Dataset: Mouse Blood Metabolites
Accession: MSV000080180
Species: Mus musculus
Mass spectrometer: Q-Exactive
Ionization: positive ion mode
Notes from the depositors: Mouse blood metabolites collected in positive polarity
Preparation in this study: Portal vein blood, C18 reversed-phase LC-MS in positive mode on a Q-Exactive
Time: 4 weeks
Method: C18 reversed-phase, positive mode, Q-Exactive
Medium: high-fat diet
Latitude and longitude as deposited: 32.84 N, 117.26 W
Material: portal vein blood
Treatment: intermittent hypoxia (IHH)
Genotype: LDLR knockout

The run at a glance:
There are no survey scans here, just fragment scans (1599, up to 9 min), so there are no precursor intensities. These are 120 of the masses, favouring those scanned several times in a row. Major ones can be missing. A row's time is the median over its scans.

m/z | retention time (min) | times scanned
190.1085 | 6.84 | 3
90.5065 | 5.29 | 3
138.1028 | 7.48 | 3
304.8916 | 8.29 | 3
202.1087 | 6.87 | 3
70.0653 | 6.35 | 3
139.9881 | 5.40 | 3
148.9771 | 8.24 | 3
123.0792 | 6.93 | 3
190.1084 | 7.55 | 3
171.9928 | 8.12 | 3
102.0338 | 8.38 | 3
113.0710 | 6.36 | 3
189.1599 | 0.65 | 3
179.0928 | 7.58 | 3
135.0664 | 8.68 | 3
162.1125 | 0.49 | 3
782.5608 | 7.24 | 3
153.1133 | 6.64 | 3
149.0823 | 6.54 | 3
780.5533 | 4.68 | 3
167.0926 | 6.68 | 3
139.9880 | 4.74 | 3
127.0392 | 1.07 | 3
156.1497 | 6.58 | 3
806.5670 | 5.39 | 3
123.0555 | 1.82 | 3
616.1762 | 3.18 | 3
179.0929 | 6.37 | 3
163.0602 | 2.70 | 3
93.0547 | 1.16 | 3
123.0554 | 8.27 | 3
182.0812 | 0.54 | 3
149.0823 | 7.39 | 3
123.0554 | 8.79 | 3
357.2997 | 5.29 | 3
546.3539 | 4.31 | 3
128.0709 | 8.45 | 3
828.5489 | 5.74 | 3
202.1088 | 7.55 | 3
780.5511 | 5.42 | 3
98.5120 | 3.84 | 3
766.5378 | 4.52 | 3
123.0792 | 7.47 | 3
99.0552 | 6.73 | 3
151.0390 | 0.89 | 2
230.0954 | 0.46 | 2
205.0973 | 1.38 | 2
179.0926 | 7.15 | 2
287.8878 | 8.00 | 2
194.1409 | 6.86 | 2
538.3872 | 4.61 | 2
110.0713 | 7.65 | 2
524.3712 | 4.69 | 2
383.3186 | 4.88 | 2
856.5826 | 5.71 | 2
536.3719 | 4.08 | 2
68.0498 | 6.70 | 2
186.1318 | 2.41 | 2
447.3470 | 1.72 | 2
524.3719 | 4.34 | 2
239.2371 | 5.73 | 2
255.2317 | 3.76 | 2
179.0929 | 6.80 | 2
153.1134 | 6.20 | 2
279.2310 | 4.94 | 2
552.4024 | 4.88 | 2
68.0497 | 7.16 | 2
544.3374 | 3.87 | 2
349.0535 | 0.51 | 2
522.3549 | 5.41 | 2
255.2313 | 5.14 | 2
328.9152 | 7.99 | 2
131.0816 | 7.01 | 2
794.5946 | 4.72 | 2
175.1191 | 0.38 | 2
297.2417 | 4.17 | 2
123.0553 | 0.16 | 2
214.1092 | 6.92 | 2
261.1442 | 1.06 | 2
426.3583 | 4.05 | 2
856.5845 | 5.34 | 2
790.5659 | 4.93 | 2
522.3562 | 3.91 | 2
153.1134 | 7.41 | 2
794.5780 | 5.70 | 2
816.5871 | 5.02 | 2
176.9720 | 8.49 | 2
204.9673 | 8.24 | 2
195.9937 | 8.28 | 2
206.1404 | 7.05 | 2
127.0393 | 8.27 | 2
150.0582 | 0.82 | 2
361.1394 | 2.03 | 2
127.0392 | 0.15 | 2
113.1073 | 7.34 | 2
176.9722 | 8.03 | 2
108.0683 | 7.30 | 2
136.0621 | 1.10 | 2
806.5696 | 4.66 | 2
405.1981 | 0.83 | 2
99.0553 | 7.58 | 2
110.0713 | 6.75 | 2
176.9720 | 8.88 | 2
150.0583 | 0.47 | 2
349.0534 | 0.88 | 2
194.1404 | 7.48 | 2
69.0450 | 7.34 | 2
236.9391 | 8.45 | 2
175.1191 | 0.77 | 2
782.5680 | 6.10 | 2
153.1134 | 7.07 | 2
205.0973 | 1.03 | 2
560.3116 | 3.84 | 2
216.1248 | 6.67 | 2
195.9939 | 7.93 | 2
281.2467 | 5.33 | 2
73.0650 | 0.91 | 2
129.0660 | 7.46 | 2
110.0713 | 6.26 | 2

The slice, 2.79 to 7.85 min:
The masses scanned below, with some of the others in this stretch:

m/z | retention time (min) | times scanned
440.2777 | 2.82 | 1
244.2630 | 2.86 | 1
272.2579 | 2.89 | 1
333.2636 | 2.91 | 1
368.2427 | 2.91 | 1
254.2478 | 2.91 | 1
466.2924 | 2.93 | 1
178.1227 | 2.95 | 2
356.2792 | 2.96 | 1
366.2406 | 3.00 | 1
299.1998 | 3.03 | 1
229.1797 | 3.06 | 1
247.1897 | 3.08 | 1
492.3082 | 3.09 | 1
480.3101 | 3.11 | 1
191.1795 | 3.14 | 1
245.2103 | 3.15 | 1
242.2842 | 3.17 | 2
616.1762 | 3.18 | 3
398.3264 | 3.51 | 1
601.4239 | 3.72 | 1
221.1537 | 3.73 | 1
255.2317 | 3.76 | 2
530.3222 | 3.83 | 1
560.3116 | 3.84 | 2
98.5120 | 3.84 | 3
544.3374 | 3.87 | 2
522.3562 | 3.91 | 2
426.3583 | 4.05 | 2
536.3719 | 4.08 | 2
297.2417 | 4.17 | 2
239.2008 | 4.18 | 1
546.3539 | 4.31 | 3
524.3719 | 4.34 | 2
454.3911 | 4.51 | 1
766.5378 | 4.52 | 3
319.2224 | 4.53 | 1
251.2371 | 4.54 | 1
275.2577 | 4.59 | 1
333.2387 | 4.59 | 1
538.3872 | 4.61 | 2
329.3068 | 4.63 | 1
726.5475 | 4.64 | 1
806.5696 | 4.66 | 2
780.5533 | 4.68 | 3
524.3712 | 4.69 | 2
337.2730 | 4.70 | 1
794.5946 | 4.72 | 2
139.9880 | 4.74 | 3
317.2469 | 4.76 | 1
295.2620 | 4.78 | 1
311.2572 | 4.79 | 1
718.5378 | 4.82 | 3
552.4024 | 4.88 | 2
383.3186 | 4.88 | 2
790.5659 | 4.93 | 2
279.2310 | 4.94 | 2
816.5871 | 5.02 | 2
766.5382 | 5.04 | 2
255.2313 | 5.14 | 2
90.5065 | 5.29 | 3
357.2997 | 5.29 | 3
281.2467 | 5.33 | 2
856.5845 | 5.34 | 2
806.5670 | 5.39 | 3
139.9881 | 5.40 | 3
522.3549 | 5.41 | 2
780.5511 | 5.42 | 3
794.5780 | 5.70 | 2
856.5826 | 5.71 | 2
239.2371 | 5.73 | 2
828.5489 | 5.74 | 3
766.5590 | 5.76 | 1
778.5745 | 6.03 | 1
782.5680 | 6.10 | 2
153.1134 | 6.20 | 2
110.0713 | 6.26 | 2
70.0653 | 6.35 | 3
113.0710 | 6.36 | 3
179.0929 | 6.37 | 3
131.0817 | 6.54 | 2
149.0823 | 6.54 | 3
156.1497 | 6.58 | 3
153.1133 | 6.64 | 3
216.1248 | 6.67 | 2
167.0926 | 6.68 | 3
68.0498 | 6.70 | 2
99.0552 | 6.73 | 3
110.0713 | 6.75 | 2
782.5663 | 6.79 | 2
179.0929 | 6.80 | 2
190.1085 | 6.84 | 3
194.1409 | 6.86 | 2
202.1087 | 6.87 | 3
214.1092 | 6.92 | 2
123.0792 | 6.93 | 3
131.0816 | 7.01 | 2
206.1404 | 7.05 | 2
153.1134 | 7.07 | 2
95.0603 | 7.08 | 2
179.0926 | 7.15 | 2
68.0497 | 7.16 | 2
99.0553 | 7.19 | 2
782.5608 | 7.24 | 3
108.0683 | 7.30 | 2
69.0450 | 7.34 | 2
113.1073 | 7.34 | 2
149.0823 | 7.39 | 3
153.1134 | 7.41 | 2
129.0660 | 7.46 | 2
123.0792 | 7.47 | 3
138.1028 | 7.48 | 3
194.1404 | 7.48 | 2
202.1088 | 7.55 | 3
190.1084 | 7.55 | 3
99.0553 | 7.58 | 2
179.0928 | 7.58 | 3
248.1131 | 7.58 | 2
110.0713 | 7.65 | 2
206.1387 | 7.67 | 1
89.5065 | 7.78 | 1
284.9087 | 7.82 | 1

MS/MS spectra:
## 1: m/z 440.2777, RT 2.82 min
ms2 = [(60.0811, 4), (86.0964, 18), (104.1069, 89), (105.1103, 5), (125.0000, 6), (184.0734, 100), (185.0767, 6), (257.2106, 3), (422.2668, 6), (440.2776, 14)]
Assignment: LPC 12:0, C20H42NO7P, [M+H]+; lysophosphatidylcholine by its class-specific fragments. Branching and the place of the chain on the backbone are not determined.
Fragment ions:
- 60.0811: C3H10N+
- 86.0964: C5H12N+
- 104.1069: C5H14NO+
- 125.0000: C2H6O4P+
- 184.0734: C5H15NO4P+
- 422.2668: C20H41NO6P+ (H2O lost)
- 440.2776: C20H43NO7P+ precursor

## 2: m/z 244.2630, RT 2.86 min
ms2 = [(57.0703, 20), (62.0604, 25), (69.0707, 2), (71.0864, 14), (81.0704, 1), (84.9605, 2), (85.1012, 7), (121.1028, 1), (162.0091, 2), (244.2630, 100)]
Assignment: C15H34NO+; most likely C15H33NO as [M+H]+. No structure assigned.
Fragment ions:
- 57.0703: C4H9+
- 62.0604: C2H8NO+
- 69.0707: C5H9+
- 71.0864: C5H11+
- 81.0704: C6H9+
- 85.1012: C6H13+
- 244.2630: C15H34NO+ precursor
Chance of each structure for C15H33NO [M+H]+:
- 2-(tridecan-2-ylamino)ethanol, CCCCCCCCCCCC(C)NCCO 0.16
- not listed 0.84

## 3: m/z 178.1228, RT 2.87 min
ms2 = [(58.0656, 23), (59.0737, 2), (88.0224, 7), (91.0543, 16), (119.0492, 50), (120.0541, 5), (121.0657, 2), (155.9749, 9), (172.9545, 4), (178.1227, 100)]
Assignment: Composition C11H16NO+; not identified further.
Fragment ions:
- 58.0656: C3H8N+
- 91.0543: C7H7+ (C4H9NO lost)
- 119.0492: C8H7O+ (C3H9N lost)
- 178.1227: C11H16NO+ precursor
Chance of each structure for C11H16NO [M]+:
- (3-formylphenyl)methyl-trimethylazanium, C[N+](C)(C)Cc1cccc(C=O)c1 0.34
- (2-formylphenyl)methyl-trimethylazanium, C[N+](C)(C)Cc1ccccc1C=O 0.27
- trimethyl(phenacyl)azanium, C[N+](C)(C)CC(=O)c1ccccc1 0.16
- (4-formylphenyl)methyl-trimethylazanium, C[N+](C)(C)Cc1ccc(C=O)cc1 0.04
- not listed 0.19

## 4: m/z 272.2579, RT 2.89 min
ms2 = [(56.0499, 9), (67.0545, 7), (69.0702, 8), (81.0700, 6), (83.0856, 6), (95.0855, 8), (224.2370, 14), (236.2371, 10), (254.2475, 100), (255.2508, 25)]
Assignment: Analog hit: SPB 17:1;O2 | [M+H]+ | delta -14.0157 | -CH2. That gives C16H33NO2 ([M+H]+). The link is tentative.
Fragment ions:
- 56.0499: C3H6N+
- 67.0545: C5H7+
- 69.0702: C5H9+
- 81.0700: C6H9+
- 83.0856: C6H11+
- 95.0855: C7H11+
- 224.2370: C15H30N+ (CH4O2 lost)
- 236.2371: C16H30N+ (2 H2O lost)
- 254.2475: C16H32NO+ (H2O lost)

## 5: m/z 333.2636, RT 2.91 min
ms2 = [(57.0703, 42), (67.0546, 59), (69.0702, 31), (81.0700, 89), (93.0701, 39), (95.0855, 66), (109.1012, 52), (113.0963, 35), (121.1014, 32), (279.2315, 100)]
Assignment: C18H37O5+; most likely C18H36O5 as [M+H]+. No structure assigned. Likely class: Fatty Acyls.
Fragment ions:
- 57.0703: C4H9+
- 67.0546: C5H7+
- 69.0702: C5H9+
- 81.0700: C6H9+
- 93.0701: C7H9+
- 95.0855: C7H11+
- 109.1012: C8H13+
- 113.0963: C7H13O+
- 121.1014: C9H13+
- 279.2315: C18H31O2+ (3 H2O lost)
Chance of each structure for C18H36O5 [M+H]+:
- CCCCCC(O)C(O)CC(O)CCCCCCCCC(=O)O (in silico) 0.05
- 9,10,13-trihydroxystearic acid, CCCCCC(O)CCC(O)C(O)CCCCCCCC(=O)O 0.04
- 9,12,13-trihydroxyoctadecanoic acid, CCCCCC(O)C(O)CCC(O)CCCCCCCC(=O)O (in silico) 0.03
- not listed 0.88

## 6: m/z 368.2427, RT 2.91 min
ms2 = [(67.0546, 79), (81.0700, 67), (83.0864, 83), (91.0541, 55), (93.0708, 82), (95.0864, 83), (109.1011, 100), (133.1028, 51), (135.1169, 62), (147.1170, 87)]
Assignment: Composition C20H34NO5+; not identified further.
Fragment ions:
- 67.0546: C5H7+
- 81.0700: C6H9+
- 83.0864: C6H11+
- 91.0541: C7H7+
- 93.0708: C7H9+
- 95.0864: C7H11+
- 109.1011: C8H13+
- 135.1169: C10H15+
- 147.1170: C11H15+

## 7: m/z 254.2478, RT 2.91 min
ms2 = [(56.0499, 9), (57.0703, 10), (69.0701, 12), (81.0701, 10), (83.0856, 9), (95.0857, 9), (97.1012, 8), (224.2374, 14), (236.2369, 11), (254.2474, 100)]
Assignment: Comes out with scan 4, and together they fit one molecule, C16H33NO2, as [M+H]+ there and [M+H-H2O]+ here. So this ion is probably C16H32NO+.
Fragment ions:
- 56.0499: C3H6N+
- 57.0703: C4H9+
- 69.0701: C5H9+
- 81.0701: C6H9+
- 83.0856: C6H11+
- 95.0857: C7H11+
- 97.1012: C7H13+
- 224.2374: C15H30N+ (CH2O lost)
- 236.2369: C16H30N+ (H2O lost)
- 254.2474: C16H32NO+ precursor

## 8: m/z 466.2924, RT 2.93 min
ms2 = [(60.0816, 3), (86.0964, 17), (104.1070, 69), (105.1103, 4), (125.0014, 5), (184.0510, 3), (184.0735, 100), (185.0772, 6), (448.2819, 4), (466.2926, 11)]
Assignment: Lipid: LPC 14:1 (C22H44NO7P, [M+H]+). The chain is known only by its carbons and double bonds.
Fragment ions:
- 86.0964: C5H12N+
- 104.1070: C5H14NO+
- 184.0735: C5H15NO4P+
- 466.2926: C22H45NO7P+ precursor

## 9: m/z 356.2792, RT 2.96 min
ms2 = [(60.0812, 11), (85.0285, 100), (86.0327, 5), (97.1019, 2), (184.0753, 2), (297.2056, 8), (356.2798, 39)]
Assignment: Lipid: CAR 13:1 (C20H37NO4, [M+H]+).
Fragment ions:
- 60.0812: C3H10N+
- 85.0285: C4H5O2+
- 297.2056: C17H29O4+ (C3H9N lost)
- 356.2798: C20H38NO4+ precursor

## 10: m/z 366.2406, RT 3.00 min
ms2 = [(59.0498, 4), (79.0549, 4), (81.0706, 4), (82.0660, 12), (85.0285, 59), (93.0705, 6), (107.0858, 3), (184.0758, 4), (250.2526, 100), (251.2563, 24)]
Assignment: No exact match. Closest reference: SPBP 18:1;O2 ([M+H]+ 380.2560), shifted by -14.0157 (-CH2). Ion C17H37NO5P+, neutral C17H36NO5P. The scaffold is a hypothesis.
Fragment ions:
- 79.0549: C6H7+
- 81.0706: C6H9+
- 82.0660: C5H8N+
- 93.0705: C7H9+
- 107.0858: C8H11+

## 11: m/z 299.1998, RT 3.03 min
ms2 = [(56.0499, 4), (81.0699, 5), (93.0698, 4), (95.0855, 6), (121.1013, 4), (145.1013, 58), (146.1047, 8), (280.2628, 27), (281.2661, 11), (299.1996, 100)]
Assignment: Composition C20H27O2+; not identified further.
Fragment ions:
- 81.0699: C6H9+
- 93.0698: C7H9+
- 95.0855: C7H11+
- 121.1013: C9H13+
- 145.1013: C11H13+
- 299.1996: C20H27O2+ precursor
Chance of each structure:
- CC(C)(O)c1ccc2c(c1)CCC1C(C)(C(=O)O)CCCC21C as [M+H-H2O]+ 0.24
- C=CCc1ccc2c(c1)CCC1C(C)(C(=O)O)CCCC21C as [M+H]+ 0.05
- 3,4-didehydroretinoic acid, CC(C=CC1=C(C)C=CCC1(C)C)=CC=CC(C)=CC(=O)O as [M+H]+ 0.04
- not listed 0.67

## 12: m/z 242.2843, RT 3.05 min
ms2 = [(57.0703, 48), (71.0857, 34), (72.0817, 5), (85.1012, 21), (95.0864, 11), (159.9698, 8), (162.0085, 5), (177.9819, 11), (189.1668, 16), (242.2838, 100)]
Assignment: Composition C16H36N+; not identified further. Likely class: Organonitrogen compounds.
Fragment ions:
- 57.0703: C4H9+
- 71.0857: C5H11+
- 72.0817: C4H10N+
- 85.1012: C6H13+
- 242.2838: C16H36N+ precursor

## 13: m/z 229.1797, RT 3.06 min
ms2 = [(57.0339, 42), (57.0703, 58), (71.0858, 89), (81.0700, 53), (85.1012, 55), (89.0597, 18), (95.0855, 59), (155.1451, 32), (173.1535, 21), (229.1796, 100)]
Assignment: Composition C13H25O3+; not identified further. Likely class: Glycerolipids.
Fragment ions:
- 57.0339: C3H5O+
- 57.0703: C4H9+
- 71.0858: C5H11+
- 81.0700: C6H9+
- 85.1012: C6H13+
- 95.0855: C7H11+
- 173.1535: C10H21O2+ (C3H4O lost)
- 229.1796: C13H25O3+ precursor

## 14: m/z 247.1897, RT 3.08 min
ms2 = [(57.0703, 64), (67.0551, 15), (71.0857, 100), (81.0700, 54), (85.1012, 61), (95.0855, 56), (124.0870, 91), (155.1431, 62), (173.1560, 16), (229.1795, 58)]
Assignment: Likely the lipid MG 10:0 (C13H26O4, [M+H]+).
Fragment ions:
- 57.0703: C4H9+
- 67.0551: C5H7+
- 71.0857: C5H11+
- 81.0700: C6H9+
- 85.1012: C6H13+
- 95.0855: C7H11+
- 155.1431: C10H19O+ (C3H8O3 lost)
- 229.1795: C13H25O3+ (H2O lost)

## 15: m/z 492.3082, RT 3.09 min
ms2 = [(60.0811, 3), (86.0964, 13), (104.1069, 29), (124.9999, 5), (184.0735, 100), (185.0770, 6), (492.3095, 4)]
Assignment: Lipid: LPC 16:2 (C24H46NO7P, [M+H]+).
Fragment ions:
- 86.0964: C5H12N+
- 104.1069: C5H14NO+
- 124.9999: C2H6O4P+
- 184.0735: C5H15NO4P+
- 492.3095: C24H47NO7P+ precursor

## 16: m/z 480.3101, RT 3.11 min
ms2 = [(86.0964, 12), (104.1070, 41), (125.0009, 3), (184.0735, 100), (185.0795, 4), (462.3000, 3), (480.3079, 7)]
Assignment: Level 3: LPC 15:1 | C23H46NO7P | [M+H]+.
Fragment ions:
- 86.0964: C5H12N+
- 104.1070: C5H14NO+
- 184.0735: C5H15NO4P+
- 480.3079: C23H47NO7P+ precursor

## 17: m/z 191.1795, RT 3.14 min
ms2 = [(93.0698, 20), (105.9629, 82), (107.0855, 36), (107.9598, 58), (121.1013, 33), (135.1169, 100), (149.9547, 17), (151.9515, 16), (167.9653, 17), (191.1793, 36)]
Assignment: Composition C14H23+; not identified further.
Fragment ions:
- 93.0698: C7H9+ (C7H14 lost)
- 107.0855: C8H11+ (C6H12 lost)
- 121.1013: C9H13+ (C5H10 lost)
- 135.1169: C10H15+ (C4H8 lost)
- 191.1793: C14H23+ precursor

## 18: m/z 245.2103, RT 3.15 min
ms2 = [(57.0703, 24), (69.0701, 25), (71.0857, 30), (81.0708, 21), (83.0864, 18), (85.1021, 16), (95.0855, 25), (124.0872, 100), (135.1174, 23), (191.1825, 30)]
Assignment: C14H29O3+; most likely C14H28O3 as [M+H]+. No structure assigned. Likely class: Fatty Acyls.
Fragment ions:
- 57.0703: C4H9+
- 69.0701: C5H9+
- 71.0857: C5H11+
- 81.0708: C6H9+
- 83.0864: C6H11+
- 85.1021: C6H13+
- 95.0855: C7H11+

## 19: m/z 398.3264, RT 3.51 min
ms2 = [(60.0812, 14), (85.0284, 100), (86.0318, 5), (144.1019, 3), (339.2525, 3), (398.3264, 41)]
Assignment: [M+H]+ of CAR 16:1, C23H43NO4 (rule-based lipid annotation). Double-bond position and branching are not determined.
Fragment ions:
- 60.0812: C3H10N+
- 85.0284: C4H5O2+
- 398.3264: C23H44NO4+ precursor

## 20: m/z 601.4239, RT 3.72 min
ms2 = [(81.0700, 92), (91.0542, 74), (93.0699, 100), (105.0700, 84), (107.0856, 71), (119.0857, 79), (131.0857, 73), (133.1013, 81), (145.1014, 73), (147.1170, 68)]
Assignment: Composition C40H57O4+; not identified further. Likely class: Prenol lipids.
Fragment ions:
- 81.0700: C6H9+
- 91.0542: C7H7+
- 93.0699: C7H9+
- 105.0700: C8H9+
- 107.0856: C8H11+
- 119.0857: C9H11+
- 131.0857: C10H11+
- 133.1013: C10H13+
- 145.1014: C11H13+
- 147.1170: C11H15+

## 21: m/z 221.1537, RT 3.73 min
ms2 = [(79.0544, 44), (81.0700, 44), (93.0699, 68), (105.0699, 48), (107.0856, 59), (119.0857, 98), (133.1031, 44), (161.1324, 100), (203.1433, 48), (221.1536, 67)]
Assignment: Composition C14H21O2+; not identified further.
Fragment ions:
- 79.0544: C6H7+
- 81.0700: C6H9+
- 93.0699: C7H9+
- 105.0699: C8H9+
- 107.0856: C8H11+
- 119.0857: C9H11+
- 161.1324: C12H17+ (C2H4O2 lost)
- 203.1433: C14H19O+ (H2O lost)
- 221.1536: C14H21O2+ precursor

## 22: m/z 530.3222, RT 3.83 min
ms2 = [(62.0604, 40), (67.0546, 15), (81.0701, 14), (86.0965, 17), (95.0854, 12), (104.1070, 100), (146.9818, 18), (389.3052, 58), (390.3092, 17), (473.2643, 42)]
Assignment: C27H49NO7P+; most likely C27H48NO7P as [M+H]+. No structure assigned. Likely class: Glycerophospholipids. A better scan would help confirm this.
Fragment ions:
- 62.0604: C2H8NO+
- 67.0546: C5H7+
- 81.0701: C6H9+
- 86.0965: C5H12N+
- 95.0854: C7H11+
- 104.1070: C5H14NO+
- 389.3052: C25H41O3+
- 473.2643: C24H42O7P+ (C3H7N lost)

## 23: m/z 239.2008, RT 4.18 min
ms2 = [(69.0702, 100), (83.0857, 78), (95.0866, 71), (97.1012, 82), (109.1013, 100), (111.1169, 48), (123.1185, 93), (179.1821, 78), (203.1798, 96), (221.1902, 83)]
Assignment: Composition C15H27O2+; not identified further.
Fragment ions:
- 69.0702: C5H9+
- 83.0857: C6H11+
- 95.0866: C7H11+
- 97.1012: C7H13+
- 109.1013: C8H13+
- 111.1169: C8H15+
- 203.1798: C15H23+ (2 H2O lost)
- 221.1902: C15H25O+ (H2O lost)

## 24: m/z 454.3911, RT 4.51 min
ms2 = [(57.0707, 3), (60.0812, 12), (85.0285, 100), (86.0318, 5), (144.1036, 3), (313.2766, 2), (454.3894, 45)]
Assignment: Composition C27H52NO4+; not identified further. Likely class: Fatty Acyls.
Fragment ions:
- 60.0812: C3H10N+
- 85.0285: C4H5O2+
- 454.3894: C27H52NO4+ precursor

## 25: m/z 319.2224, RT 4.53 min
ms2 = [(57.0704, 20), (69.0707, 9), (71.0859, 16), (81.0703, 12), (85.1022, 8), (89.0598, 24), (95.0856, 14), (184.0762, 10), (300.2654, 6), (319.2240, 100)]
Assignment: By mass alone: 95.0856 C7H11+, 89.0598 C4H9O2+, 85.1022 C6H13+, 81.0703 C6H9+, 71.0859 C5H11+, 69.0707 C5H9+, 57.0704 C4H9+. Candidate ion formulas, none certain: C15H31N2O5+, score 0.36.

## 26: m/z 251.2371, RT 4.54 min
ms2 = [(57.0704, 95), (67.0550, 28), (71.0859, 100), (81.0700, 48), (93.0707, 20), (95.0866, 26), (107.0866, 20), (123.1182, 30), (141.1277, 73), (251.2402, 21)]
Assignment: Composition C17H31O+; not identified further.
Fragment ions:
- 57.0704: C4H9+
- 67.0550: C5H7+
- 71.0859: C5H11+
- 81.0700: C6H9+
- 93.0707: C7H9+
- 95.0866: C7H11+
- 107.0866: C8H11+
- 123.1182: C9H15+
- 141.1277: C9H17O+

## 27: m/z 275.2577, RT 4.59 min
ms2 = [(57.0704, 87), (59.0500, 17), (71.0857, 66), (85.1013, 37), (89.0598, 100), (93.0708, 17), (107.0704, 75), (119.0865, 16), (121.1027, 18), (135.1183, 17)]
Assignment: Likely 2-(2-dodecoxyethoxy)ethanol, CCCCCCCCCCCCOCCOCCO or a close isomer (C16H34O3, [M+H]+). Likely class: Organooxygen compounds.
Fragment ions:
- 57.0704: C4H9+
- 59.0500: C3H7O+
- 71.0857: C5H11+
- 85.1013: C6H13+
- 93.0708: C7H9+
- 107.0704: C4H11O3+

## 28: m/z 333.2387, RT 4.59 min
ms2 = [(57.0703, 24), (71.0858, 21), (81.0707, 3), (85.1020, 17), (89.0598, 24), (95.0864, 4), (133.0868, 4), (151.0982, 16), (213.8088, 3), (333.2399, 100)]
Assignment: Composition C19H34NaO3+; not identified further. This ion alone may not settle the call.
Fragment ions:
- 57.0703: C4H9+
- 71.0858: C5H11+
- 81.0707: C6H9+
- 85.1020: C6H13+
- 95.0864: C7H11+
- 333.2399: C19H34NaO3+ precursor

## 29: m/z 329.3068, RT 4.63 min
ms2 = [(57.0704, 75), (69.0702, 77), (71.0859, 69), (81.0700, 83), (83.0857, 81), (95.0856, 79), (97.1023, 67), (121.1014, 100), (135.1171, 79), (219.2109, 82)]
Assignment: Level 3: related to the [M+H]+ ion of 16-hydroxypalmitic acid, O=C(O)CCCCCCCCCCCCCCCO, with +C4H8 (+56.0626 Da). Likely C20H40O3, observed as [M+H]+. Reads as C4H8 more (longer chain). Treat the relationship as a lead only.
Fragment ions:
- 57.0704: C4H9+
- 69.0702: C5H9+
- 71.0859: C5H11+
- 81.0700: C6H9+
- 83.0857: C6H11+
- 95.0856: C7H11+
- 97.1023: C7H13+
- 121.1014: C9H13+
- 135.1171: C10H15+

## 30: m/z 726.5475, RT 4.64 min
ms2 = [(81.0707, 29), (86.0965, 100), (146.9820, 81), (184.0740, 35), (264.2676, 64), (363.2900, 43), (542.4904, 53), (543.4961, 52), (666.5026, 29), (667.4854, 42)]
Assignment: By mass alone: 86.0965 C5H12N+, 81.0707 C6H9+.

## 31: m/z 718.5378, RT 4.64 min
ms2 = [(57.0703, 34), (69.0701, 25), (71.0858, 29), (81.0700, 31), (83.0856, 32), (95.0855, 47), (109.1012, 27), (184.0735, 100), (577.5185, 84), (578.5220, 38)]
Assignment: Composition C39H77NO8P+; not identified further. Likely class: Glycerophospholipids.
Fragment ions:
- 57.0703: C4H9+
- 69.0701: C5H9+
- 71.0858: C5H11+
- 81.0700: C6H9+
- 83.0856: C6H11+
- 95.0855: C7H11+
- 109.1012: C8H13+
- 184.0735: C5H15NO4P+
- 577.5185: C37H69O4+

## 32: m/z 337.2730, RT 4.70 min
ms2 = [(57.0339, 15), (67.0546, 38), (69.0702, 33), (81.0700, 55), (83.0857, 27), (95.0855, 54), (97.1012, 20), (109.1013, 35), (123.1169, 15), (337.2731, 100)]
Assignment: [M+H-H2O]+ of MG 18:2, C21H38O4.
Fragment ions:
- 57.0339: C3H5O+
- 67.0546: C5H7+
- 69.0702: C5H9+
- 81.0700: C6H9+
- 83.0857: C6H11+
- 95.0855: C7H11+
- 97.1012: C7H13+
- 109.1013: C8H13+
- 123.1169: C9H15+
- 337.2731: C21H37O3+ precursor

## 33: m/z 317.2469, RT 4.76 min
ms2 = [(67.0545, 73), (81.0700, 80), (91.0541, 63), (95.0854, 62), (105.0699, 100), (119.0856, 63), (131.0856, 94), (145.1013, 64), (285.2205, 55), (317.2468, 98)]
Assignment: Composition C19H34NaO2+; not identified further. This ion alone may not settle the call.
Fragment ions:
- 67.0545: C5H7+
- 81.0700: C6H9+
- 91.0541: C7H7+
- 95.0854: C7H11+
- 105.0699: C8H9+
- 119.0856: C9H11+
- 131.0856: C10H11+
- 145.1013: C11H13+
- 285.2205: C18H30NaO+ (CH4O lost)
- 317.2468: C19H34NaO2+ precursor

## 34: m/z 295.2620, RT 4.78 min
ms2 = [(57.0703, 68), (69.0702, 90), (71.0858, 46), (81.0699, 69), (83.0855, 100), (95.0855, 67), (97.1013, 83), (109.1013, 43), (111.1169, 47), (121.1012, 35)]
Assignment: Composition C19H35O2+; not identified further. Likely class: Fatty Acyls.
Fragment ions:
- 57.0703: C4H9+
- 69.0702: C5H9+
- 71.0858: C5H11+
- 81.0699: C6H9+
- 83.0855: C6H11+
- 95.0855: C7H11+
- 97.1013: C7H13+
- 109.1013: C8H13+
- 111.1169: C8H15+
- 121.1012: C9H13+

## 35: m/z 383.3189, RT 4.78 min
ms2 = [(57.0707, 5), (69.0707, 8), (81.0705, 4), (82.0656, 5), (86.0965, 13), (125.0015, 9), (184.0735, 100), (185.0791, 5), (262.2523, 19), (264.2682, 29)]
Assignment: By mass alone: 86.0965 C5H12N+, 69.0707 C5H9+, 57.0707 C4H9+.

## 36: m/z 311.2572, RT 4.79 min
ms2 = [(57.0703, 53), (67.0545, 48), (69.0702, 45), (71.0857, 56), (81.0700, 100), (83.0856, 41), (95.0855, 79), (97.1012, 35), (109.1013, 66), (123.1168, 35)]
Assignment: Composition C19H35O3+; not identified further.
Fragment ions:
- 57.0703: C4H9+
- 67.0545: C5H7+
- 69.0702: C5H9+
- 71.0857: C5H11+
- 81.0700: C6H9+
- 83.0856: C6H11+
- 95.0855: C7H11+
- 97.1012: C7H13+
- 109.1013: C8H13+
- 123.1168: C9H15+

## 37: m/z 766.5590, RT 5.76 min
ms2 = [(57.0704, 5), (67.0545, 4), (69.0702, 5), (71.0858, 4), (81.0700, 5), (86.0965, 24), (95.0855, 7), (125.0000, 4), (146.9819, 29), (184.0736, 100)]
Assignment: By mass alone: 95.0855 C7H11+, 86.0965 C5H12N+.

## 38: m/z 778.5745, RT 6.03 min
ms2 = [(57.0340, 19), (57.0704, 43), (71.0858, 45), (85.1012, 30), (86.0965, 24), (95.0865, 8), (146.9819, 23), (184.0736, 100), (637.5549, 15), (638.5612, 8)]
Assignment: Best ion formula, uncertain: C45H81NO7P+. Likely class: Glycerophospholipids.
Fragment ions:
- 57.0340: C3H5O+
- 57.0704: C4H9+
- 71.0858: C5H11+
- 85.1012: C6H13+
- 86.0965: C5H12N+
- 95.0865: C7H11+
- 184.0736: C5H15NO4P+
- 637.5549: C43H73O3+
- 638.5612: C39H77NO3P+

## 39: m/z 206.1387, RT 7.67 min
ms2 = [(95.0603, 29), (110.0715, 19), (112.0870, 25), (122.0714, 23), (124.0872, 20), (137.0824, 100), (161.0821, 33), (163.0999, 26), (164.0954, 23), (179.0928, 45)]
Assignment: Best ion formula, uncertain: C10H16N5+.
Fragment ions:
- 95.0603: C5H7N2+
- 110.0715: C5H8N3+ (C5H8N2 lost)
- 112.0870: C5H10N3+ (C5H6N2 lost)
- 122.0714: C6H8N3+ (C4H8N2 lost)
- 124.0872: C6H10N3+ (C4H6N2 lost)
- 137.0824: C6H9N4+ (C4H7N lost)
- 161.0821: C8H9N4+ (C2H7N lost)

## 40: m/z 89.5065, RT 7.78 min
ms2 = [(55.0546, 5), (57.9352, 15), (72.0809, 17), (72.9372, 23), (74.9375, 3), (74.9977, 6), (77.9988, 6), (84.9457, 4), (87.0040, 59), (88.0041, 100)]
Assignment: No annotation.

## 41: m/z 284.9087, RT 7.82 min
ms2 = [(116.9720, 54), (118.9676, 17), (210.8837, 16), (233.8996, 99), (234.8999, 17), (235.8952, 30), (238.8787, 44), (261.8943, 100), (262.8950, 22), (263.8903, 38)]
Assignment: Likely inorganic or metal-containing ion.

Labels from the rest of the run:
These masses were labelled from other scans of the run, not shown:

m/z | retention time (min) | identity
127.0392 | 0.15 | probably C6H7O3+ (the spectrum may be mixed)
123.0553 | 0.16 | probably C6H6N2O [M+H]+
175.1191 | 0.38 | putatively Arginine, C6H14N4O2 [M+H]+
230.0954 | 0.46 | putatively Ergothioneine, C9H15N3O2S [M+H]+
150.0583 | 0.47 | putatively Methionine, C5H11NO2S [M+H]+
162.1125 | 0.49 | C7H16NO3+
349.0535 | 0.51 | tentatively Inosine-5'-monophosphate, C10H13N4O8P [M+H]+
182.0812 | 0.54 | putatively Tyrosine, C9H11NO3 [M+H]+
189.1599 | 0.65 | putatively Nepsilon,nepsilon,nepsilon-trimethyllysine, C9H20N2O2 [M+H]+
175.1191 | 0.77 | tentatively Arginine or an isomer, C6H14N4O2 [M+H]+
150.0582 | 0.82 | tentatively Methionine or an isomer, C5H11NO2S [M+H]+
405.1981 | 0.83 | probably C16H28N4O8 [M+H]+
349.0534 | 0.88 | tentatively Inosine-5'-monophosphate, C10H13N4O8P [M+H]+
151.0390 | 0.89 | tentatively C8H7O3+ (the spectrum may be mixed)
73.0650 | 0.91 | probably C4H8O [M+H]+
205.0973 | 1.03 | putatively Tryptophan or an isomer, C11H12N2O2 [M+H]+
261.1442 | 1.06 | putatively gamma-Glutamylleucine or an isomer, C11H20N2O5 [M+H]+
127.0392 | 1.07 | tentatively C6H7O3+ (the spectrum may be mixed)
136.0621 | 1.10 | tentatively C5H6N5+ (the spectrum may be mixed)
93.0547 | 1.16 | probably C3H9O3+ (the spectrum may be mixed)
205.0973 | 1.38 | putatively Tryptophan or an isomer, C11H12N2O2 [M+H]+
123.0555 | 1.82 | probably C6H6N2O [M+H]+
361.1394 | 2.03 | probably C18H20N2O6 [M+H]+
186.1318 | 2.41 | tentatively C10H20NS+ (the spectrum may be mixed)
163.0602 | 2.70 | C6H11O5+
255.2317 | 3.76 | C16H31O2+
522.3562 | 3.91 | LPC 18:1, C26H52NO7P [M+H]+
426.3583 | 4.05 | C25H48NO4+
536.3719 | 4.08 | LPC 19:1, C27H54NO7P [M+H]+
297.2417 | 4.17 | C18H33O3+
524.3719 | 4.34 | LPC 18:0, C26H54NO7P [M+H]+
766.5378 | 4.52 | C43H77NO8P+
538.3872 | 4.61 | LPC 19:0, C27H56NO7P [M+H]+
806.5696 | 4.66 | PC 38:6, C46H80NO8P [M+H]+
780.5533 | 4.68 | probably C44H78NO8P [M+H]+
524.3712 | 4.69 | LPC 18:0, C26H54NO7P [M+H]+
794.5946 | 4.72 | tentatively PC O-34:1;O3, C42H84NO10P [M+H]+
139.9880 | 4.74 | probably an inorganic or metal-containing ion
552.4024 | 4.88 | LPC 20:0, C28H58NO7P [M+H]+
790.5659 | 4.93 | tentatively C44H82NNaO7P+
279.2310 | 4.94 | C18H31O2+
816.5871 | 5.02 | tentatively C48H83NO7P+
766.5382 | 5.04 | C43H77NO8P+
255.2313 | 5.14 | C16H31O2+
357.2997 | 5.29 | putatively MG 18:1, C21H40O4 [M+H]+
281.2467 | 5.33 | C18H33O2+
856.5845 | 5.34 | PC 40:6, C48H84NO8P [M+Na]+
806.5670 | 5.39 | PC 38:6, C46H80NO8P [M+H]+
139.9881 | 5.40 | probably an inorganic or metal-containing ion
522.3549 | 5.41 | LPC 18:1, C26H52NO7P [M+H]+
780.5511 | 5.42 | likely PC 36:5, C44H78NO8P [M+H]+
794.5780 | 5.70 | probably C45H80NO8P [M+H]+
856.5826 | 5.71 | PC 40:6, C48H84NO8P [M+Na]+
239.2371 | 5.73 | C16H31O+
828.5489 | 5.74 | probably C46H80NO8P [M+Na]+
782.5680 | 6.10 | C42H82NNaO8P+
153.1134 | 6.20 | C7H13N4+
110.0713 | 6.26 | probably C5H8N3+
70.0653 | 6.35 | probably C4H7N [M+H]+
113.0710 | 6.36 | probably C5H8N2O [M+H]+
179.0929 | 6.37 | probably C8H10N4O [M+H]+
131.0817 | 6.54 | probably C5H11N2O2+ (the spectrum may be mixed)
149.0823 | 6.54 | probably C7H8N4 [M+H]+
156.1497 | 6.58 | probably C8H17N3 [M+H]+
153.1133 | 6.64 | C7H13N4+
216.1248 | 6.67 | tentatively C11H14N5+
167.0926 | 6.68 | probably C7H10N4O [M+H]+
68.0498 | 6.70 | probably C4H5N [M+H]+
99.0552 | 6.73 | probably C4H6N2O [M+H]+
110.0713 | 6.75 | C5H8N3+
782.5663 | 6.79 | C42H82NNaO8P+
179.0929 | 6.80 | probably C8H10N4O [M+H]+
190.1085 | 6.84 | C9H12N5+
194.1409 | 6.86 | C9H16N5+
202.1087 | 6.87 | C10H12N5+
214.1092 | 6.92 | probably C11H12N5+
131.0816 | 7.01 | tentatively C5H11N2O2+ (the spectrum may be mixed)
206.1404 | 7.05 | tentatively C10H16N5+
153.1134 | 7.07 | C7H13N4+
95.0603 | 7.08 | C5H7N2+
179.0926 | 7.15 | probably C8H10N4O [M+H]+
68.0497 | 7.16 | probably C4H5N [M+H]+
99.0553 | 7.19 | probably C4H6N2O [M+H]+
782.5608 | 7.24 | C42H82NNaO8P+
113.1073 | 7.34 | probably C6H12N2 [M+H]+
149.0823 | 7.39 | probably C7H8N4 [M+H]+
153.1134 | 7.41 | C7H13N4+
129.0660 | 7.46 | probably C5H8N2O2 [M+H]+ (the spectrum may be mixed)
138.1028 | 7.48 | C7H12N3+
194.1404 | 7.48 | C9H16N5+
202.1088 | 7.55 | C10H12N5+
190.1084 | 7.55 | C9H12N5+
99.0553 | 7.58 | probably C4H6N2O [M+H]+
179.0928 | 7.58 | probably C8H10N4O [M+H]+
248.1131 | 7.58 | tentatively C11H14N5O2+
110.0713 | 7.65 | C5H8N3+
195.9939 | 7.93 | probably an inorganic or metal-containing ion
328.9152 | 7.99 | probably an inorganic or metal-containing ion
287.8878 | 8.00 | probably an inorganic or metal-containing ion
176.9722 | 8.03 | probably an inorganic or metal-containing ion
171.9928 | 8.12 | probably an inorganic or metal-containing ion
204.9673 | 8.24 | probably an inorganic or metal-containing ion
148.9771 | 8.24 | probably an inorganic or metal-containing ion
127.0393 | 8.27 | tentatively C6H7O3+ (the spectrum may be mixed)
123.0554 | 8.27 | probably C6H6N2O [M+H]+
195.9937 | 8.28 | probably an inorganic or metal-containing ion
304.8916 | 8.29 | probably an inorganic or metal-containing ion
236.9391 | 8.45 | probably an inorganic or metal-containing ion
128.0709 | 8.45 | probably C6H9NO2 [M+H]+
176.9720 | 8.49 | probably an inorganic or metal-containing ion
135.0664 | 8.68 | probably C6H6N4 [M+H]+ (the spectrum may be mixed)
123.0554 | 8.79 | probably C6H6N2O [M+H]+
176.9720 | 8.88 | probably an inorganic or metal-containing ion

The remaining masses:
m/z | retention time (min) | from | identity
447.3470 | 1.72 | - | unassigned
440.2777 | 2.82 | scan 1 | LPC 12:0, C20H42NO7P [M+H]+
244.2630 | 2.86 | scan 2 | probably C15H33NO [M+H]+
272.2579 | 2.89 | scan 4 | probably C16H33NO2 [M+H]+
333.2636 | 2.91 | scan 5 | probably C18H36O5 [M+H]+
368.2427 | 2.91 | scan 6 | C20H34NO5+
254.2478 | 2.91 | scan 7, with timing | probably [M+H-H2O]+ of the molecule that gives 272.2579 (C16H33NO2)
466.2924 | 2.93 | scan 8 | LPC 14:1, C22H44NO7P [M+H]+
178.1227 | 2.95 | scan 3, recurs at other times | C11H16NO+ (perhaps background, or a peak's tail)
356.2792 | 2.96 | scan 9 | CAR 13:1, C20H37NO4 [M+H]+
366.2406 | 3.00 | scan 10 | probably C17H36NO5P [M+H]+
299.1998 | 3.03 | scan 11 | C20H27O2+
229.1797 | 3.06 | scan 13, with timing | probably [M+H-H2O]+ of the molecule that gives 247.1897 (likely MG 10:0)
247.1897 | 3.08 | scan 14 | likely MG 10:0, C13H26O4 [M+H]+
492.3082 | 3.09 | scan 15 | LPC 16:2, C24H46NO7P [M+H]+
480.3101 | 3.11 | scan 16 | LPC 15:1, C23H46NO7P [M+H]+
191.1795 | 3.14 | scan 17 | C14H23+
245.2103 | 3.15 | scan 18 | probably C14H28O3 [M+H]+
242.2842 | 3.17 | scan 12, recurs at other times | C16H36N+ (perhaps background, or a peak's tail)
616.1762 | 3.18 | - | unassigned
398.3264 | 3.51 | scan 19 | CAR 16:1, C23H43NO4 [M+H]+
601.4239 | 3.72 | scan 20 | C40H57O4+
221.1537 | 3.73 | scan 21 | C14H21O2+
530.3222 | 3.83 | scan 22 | probably C27H48NO7P [M+H]+
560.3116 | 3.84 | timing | probably [M+K]+ of the molecule that gives 522.3562 (LPC 18:1)
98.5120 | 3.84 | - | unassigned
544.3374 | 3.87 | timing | probably [M+Na]+ of the molecule that gives 522.3562 (LPC 18:1)
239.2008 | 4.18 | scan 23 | C15H27O2+
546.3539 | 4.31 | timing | probably [M+Na]+ of the molecule that gives 524.3719 (LPC 18:0)
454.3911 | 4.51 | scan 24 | C27H52NO4+
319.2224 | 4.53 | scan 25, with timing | probably [M+2Na-H]+ of the molecule that gives 275.2577 (likely 2-(2-dodecoxyethoxy)ethanol or an isomer), usually a lab contaminant
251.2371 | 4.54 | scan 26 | C17H31O+
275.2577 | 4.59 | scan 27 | likely 2-(2-dodecoxyethoxy)ethanol or an isomer, C16H34O3 [M+H]+, usually a lab contaminant
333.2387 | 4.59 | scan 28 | probably C19H34NaO3+
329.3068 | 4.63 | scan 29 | probably C20H40O3 [M+H]+
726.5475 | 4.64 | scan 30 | unassigned
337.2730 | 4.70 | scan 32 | MG 18:2, C21H38O4 [M+H-H2O]+
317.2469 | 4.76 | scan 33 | probably C19H34NaO2+
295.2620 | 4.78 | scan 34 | C19H35O2+
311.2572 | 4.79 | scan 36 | C19H35O3+
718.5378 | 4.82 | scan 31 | C39H77NO8P+
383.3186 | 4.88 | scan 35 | unassigned
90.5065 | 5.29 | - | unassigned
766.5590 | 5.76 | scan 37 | unassigned
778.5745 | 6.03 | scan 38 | tentatively C45H81NO7P+
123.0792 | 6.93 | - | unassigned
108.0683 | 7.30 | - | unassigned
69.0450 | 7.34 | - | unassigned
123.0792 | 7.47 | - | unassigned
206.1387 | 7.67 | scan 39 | tentatively C10H16N5+
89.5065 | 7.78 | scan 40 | unassigned
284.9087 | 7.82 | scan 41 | probably an inorganic or metal-containing ion
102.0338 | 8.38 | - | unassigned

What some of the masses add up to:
- At 2.89 min, 2 masses probably come from one molecule, C16H33NO2: 272.2579 [M+H]+ and 254.2478 [M+H-H2O]+.
- At 3.08 min, 2 masses probably come from one molecule, likely MG 10:0 (C13H26O4): 247.1897 [M+H]+ and 229.1797 [M+H-H2O]+.
- At 3.91 min, 3 masses probably come from one molecule, LPC 18:1 (C26H52NO7P): 522.3562 [M+H]+, 544.3374 [M+Na]+ and 560.3116 [M+K]+.
- At 4.34 min, 2 masses probably come from one molecule, LPC 18:0 (C26H54NO7P): 524.3719 [M+H]+ and 546.3539 [M+Na]+.
- At 4.59 min, 2 masses probably come from one molecule, likely 2-(2-dodecoxyethoxy)ethanol or an isomer (C16H34O3), usually a lab contaminant: 275.2577 [M+H]+ and 319.2224 [M+2Na-H]+.